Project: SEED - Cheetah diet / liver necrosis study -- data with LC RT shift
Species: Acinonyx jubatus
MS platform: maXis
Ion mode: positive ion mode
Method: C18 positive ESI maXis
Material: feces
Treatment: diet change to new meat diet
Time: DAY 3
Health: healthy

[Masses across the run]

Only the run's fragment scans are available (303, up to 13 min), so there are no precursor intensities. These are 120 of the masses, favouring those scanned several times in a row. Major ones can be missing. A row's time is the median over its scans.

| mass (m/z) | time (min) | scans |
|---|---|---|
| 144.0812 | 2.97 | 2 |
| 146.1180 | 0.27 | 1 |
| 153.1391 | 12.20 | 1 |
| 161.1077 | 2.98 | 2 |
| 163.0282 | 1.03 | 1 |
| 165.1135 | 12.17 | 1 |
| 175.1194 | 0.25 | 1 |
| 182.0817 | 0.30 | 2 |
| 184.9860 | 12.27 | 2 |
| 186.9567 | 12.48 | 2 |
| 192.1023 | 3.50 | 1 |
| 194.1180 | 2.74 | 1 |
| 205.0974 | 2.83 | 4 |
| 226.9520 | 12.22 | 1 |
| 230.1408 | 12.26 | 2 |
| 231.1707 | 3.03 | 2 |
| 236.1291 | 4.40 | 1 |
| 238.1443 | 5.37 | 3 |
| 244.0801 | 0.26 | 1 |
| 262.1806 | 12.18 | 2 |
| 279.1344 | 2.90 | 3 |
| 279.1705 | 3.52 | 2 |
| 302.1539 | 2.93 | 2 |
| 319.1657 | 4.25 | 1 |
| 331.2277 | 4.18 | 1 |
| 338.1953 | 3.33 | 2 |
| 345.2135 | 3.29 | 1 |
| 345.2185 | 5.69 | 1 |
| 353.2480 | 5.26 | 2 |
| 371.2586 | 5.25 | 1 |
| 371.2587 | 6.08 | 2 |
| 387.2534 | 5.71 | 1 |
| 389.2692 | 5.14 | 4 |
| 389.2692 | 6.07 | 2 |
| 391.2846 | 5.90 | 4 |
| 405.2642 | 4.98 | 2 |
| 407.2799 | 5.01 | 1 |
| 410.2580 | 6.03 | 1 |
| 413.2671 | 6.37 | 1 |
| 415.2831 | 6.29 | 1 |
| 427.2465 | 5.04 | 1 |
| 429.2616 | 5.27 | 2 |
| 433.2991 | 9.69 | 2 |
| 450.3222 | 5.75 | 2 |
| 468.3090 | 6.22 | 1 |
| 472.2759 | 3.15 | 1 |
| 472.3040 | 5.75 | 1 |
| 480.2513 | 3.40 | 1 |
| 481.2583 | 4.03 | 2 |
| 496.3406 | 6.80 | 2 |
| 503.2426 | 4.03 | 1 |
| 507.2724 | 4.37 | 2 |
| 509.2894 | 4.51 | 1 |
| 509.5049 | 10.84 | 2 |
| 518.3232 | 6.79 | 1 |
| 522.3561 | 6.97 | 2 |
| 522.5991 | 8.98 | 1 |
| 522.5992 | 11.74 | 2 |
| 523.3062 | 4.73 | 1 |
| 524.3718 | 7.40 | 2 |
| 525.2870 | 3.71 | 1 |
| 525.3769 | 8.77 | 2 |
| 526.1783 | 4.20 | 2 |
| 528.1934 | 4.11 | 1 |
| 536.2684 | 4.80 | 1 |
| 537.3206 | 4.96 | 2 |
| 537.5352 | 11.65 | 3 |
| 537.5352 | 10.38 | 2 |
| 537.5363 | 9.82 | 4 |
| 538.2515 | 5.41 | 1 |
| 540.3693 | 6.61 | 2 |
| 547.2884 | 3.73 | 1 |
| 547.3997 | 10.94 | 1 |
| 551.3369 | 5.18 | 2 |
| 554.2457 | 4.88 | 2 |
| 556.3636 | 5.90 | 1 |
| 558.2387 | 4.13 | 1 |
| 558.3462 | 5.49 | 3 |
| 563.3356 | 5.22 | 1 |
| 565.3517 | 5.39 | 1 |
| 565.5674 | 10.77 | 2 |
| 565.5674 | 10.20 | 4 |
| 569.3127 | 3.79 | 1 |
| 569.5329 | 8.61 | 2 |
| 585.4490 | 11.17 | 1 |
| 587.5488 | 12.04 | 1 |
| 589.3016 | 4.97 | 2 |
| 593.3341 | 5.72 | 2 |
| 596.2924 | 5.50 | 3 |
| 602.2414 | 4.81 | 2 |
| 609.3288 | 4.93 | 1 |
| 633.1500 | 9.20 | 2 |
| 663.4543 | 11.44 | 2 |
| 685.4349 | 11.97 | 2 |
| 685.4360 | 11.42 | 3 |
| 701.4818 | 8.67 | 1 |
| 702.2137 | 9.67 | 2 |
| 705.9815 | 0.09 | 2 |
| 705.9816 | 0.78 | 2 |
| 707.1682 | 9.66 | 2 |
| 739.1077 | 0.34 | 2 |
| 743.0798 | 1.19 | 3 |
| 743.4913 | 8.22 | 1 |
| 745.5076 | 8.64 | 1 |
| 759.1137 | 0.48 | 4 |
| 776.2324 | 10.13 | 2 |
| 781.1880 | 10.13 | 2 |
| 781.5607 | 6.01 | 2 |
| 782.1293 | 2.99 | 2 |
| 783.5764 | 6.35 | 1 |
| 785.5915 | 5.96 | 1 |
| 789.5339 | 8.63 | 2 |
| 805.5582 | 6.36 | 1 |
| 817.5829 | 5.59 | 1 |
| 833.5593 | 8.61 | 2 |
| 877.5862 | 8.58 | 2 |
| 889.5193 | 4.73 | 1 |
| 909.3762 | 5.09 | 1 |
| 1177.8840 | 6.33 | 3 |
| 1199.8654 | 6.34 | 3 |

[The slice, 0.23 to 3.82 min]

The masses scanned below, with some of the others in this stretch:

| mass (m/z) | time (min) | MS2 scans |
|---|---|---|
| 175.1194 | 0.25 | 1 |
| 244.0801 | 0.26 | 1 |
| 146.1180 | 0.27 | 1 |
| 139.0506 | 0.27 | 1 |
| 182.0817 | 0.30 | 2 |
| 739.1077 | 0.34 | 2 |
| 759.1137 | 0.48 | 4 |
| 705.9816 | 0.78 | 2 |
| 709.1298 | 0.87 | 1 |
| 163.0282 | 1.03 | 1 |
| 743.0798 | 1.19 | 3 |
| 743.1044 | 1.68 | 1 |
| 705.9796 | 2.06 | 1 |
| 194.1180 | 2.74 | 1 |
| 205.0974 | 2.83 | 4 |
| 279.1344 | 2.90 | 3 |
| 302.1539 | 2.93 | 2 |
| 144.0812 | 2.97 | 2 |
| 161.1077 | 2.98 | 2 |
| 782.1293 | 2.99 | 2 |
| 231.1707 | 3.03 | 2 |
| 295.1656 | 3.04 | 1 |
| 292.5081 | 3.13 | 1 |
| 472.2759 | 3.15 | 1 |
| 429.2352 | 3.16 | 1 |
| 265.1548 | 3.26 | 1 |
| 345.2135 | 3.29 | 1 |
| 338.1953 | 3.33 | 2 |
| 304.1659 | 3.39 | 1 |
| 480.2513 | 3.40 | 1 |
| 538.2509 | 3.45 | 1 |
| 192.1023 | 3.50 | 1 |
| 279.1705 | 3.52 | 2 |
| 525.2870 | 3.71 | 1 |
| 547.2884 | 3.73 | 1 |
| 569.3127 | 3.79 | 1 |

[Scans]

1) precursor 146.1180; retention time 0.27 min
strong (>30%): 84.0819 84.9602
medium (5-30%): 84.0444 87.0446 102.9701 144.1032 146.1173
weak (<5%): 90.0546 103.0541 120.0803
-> Ion formula C7H16NO2+; adduct and structure open. (p = 0.93)

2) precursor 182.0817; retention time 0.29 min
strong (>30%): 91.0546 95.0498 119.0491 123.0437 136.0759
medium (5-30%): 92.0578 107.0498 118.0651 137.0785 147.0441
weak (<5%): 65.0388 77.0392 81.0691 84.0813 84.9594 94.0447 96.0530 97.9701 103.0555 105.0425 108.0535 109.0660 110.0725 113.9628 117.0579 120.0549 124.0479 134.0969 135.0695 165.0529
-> [M+H]+, C9H11NO3, NC(Cc1ccc(O)cc1)C(=O)O, Tyrosine [level 2]. (Organic acids and derivatives > Carboxylic acids and derivatives)

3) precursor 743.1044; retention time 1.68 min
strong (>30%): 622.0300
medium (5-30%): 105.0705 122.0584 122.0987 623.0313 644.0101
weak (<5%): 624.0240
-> Ion C21H24FN8O21+; neutral C21H23FN8O21, RDBE 14; structure open.

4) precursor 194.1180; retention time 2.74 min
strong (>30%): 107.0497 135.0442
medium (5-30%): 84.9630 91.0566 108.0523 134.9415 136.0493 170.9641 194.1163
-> Ion formula C11H16NO2+; adduct and structure open. (p = 1.00).
Chance of each structure:
- 0.14 (4-carboxyphenyl)methyl-trimethylazanium, C[N+](C)(C)Cc1ccc(C(=O)O)cc1 as [M]+
- 0.03 2-phenyl-2-(trimethylazaniumyl)acetate, C[N+](C)(C)C(C(=O)[O-])c1ccccc1 as [M+H]+
- 0.03 C[N+](C)(C)CC(=O)c1ccc(O)cc1 as [M]+ (in silico)
- 0.80 not listed

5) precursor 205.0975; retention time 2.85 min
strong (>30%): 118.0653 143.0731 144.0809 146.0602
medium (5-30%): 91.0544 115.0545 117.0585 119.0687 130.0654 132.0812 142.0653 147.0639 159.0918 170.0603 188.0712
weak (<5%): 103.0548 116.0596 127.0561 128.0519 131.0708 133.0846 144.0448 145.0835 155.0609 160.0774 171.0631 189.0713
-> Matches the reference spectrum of Tryptophan. Formula C11H12N2O2, ion [M+H]+, structure NC(Cc1c[nH]c2ccccc12)C(=O)O.

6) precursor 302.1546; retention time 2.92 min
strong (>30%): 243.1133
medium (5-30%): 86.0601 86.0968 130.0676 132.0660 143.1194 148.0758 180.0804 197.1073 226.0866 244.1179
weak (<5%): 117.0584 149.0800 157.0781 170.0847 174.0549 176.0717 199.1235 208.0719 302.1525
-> Small ions: 132.0660 C5H10NO3+, 86.0968 C5H12N+, 86.0601 C4H8NO+. No formula scored well. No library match.

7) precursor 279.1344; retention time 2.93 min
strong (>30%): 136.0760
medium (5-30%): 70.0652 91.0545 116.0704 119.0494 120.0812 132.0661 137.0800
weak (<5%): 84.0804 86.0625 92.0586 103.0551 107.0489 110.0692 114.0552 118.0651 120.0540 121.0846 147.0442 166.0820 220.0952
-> Tentative: tyrosyl-proline (C14H18N2O4, [M+H]+), NC(Cc1ccc(O)cc1)C(=O)N1CCCC1C(=O)O, or a close isomer. (Organic acids and derivatives > Carboxylic acids and derivatives)

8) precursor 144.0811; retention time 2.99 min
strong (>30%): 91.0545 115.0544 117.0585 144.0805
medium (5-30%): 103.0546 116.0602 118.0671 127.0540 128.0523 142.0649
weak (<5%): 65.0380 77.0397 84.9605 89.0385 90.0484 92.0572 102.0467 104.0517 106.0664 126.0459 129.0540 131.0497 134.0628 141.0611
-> Ion formula C10H10N+; adduct and structure open. (p = 1.00)

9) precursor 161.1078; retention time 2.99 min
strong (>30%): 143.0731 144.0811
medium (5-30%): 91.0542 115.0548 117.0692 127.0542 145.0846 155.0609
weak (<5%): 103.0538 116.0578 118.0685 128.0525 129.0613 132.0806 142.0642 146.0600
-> Losses from the precursor: NH3 to 144.0811. Likely Tryptamine, NCCc1c[nH]c2ccccc12 (C10H12N2, [M+H]+). (p = 0.83). Class: Indoles and derivatives.
Chance of each structure for C10H12N2 [M+H]+:
- 0.83 Tryptamine, NCCc1c[nH]c2ccccc12
- 0.17 not listed

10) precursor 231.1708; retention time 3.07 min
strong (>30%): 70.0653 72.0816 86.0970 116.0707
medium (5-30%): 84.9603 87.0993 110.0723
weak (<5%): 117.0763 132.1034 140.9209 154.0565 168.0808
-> Ion C11H23N2O3+, likely [M+H]+ of C11H22N2O3; structure open. (p = 0.98) Class: Carboxylic acids and derivatives.

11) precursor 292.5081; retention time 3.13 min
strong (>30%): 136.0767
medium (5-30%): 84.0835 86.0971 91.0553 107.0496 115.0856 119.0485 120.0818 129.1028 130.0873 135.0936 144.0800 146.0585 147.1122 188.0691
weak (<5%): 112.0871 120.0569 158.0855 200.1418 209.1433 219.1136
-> Small ions: 86.0971 C5H12N+. No formula scored well. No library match.

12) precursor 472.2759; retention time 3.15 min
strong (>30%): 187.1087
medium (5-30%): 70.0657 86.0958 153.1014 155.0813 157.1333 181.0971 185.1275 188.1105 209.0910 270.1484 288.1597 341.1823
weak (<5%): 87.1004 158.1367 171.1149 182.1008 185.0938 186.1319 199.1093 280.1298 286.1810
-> Ion C21H38N5O7+, likely [M+H]+ of C21H37N5O7; structure open. (p = 0.95).
Chance of each structure for C21H37N5O7 [M+H]+:
- 0.08 CC(C)CC(N)C(=O)NC(C)C(=O)NC(C(=O)N1CCCC1C(=O)NC(C)C(=O)O)C(C)O (in silico)
- 0.03 CCC(C)C(N)C(=O)NC(C)C(=O)NC(C(=O)N1CCCC1C(=O)NC(C)C(=O)O)C(C)O (in silico)
- 0.89 not listed

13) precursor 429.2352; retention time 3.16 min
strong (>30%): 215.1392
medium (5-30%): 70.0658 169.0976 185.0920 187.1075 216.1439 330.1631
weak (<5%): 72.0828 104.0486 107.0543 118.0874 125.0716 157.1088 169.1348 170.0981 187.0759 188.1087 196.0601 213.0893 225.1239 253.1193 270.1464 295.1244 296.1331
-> Ion C19H33N4O7+, likely [M+H]+ of C19H32N4O7; structure open. (p = 0.99). Class: Polypeptides.
Chance of each structure for C19H32N4O7 [M+H]+:
- 0.16 CC(C)C(N)C(=O)NC(CC(=O)O)C(=O)N1CCCC1C(=O)NC(C(=O)O)C(C)C (in silico)
- 0.84 not listed

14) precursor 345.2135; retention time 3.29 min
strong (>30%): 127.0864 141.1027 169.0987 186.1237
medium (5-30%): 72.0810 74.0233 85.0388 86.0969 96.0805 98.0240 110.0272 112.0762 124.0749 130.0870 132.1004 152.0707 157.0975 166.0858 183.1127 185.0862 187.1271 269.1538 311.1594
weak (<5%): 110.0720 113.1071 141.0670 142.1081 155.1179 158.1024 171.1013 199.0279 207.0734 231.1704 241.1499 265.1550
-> Ion C15H29N4O5+, likely [M+H]+ of C15H28N4O5; structure open. (p = 0.97).
Chance of each structure for C15H28N4O5 [M+H]+:
- 0.19 Asn-Val-Leu, CC(C)CC(NC(=O)C(NC(=O)C(N)CC(N)=O)C(C)C)C(=O)O
- 0.05 Asn-Val-Ile, CCC(C)C(NC(=O)C(NC(=O)C(N)CC(N)=O)C(C)C)C(=O)O
- 0.76 not listed

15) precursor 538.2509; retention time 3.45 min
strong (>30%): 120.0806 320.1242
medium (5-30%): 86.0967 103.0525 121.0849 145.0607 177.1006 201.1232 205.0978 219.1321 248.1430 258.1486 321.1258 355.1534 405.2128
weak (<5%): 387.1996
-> Ion C24H36N5O9+, likely [M+H]+ of C24H35N5O9; structure open. (p = 0.96) Class: Polypeptides.

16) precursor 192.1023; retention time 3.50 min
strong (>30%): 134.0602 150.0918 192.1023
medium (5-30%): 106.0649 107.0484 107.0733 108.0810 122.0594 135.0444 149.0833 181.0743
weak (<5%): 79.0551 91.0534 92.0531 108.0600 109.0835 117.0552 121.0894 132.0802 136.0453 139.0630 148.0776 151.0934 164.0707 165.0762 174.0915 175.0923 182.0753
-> Ion formula C11H14NO2+; adduct and structure open. (p = 1.00) Class: Pyridines and derivatives.

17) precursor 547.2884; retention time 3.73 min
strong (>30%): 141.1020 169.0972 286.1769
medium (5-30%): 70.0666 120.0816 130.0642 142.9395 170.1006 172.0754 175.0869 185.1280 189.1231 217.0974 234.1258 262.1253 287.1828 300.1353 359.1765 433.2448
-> Ion C26H39N6O7+, likely [M+H]+ of C26H38N6O7; structure open. (p = 0.99). Class: Polypeptides.
Chance of each structure for C26H38N6O7 [M+H]+:
- 0.23 CC(NC(=O)C1CCCN1C(=O)C(Cc1ccccc1)NC(=O)C(N)CC(N)=O)C(=O)NC(C(=O)O)C(C)C (in silico)
- 0.77 not listed

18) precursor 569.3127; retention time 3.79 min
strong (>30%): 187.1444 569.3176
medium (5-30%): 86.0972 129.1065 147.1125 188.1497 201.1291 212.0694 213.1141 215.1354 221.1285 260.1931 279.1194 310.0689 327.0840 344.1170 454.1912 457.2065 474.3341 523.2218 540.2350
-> Small ions: 147.1125 C6H15N2O2+, 86.0972 C5H12N+. No formula scored well. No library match.

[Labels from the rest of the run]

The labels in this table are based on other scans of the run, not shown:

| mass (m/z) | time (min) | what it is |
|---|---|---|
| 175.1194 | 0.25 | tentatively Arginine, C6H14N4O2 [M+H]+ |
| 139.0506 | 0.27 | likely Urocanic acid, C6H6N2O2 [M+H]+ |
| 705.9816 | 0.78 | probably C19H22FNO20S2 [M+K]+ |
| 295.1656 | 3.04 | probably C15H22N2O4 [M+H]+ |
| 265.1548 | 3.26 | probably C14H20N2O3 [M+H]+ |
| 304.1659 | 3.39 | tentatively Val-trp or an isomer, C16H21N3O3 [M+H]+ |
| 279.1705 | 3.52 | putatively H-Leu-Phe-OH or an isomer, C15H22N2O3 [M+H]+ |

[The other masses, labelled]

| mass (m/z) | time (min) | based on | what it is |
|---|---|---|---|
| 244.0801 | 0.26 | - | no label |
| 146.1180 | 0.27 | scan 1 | C7H16NO2+ |
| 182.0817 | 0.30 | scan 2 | putatively Tyrosine, C9H11NO3 [M+H]+ |
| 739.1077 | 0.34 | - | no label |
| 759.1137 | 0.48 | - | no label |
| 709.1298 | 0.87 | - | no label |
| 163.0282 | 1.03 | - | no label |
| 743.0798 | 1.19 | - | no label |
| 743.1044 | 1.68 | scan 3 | C21H24FN8O21+ |
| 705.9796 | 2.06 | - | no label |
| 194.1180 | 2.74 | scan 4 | C11H16NO2+ |
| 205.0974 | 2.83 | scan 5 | putatively Tryptophan, C11H12N2O2 [M+H]+ |
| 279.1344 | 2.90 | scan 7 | tentatively tyrosyl-proline or an isomer, C14H18N2O4 [M+H]+ |
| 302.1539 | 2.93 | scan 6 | no label |
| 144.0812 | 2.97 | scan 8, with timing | probably [M+H-NH3]+ of the molecule that gives 161.1077 (likely Tryptamine) |
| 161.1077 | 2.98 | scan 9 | likely Tryptamine, C10H12N2 [M+H]+ |
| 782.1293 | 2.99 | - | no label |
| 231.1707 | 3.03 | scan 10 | probably C11H22N2O3 [M+H]+ |
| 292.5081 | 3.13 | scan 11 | no label |
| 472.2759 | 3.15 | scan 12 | probably C21H37N5O7 [M+H]+ |
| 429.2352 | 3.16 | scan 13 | probably C19H32N4O7 [M+H]+ |
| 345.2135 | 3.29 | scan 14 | probably C15H28N4O5 [M+H]+ |
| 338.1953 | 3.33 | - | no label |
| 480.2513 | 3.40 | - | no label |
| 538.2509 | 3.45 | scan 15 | probably C24H35N5O9 [M+H]+ |
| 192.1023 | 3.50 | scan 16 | C11H14NO2+ |
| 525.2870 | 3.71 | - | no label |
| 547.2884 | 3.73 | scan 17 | probably C26H38N6O7 [M+H]+ |
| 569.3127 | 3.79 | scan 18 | no label |

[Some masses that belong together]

- At 2.98 min, 2 masses probably come from one molecule, likely Tryptamine (C10H12N2): 161.1077 [M+H]+ and 144.0812 [M+H-NH3]+.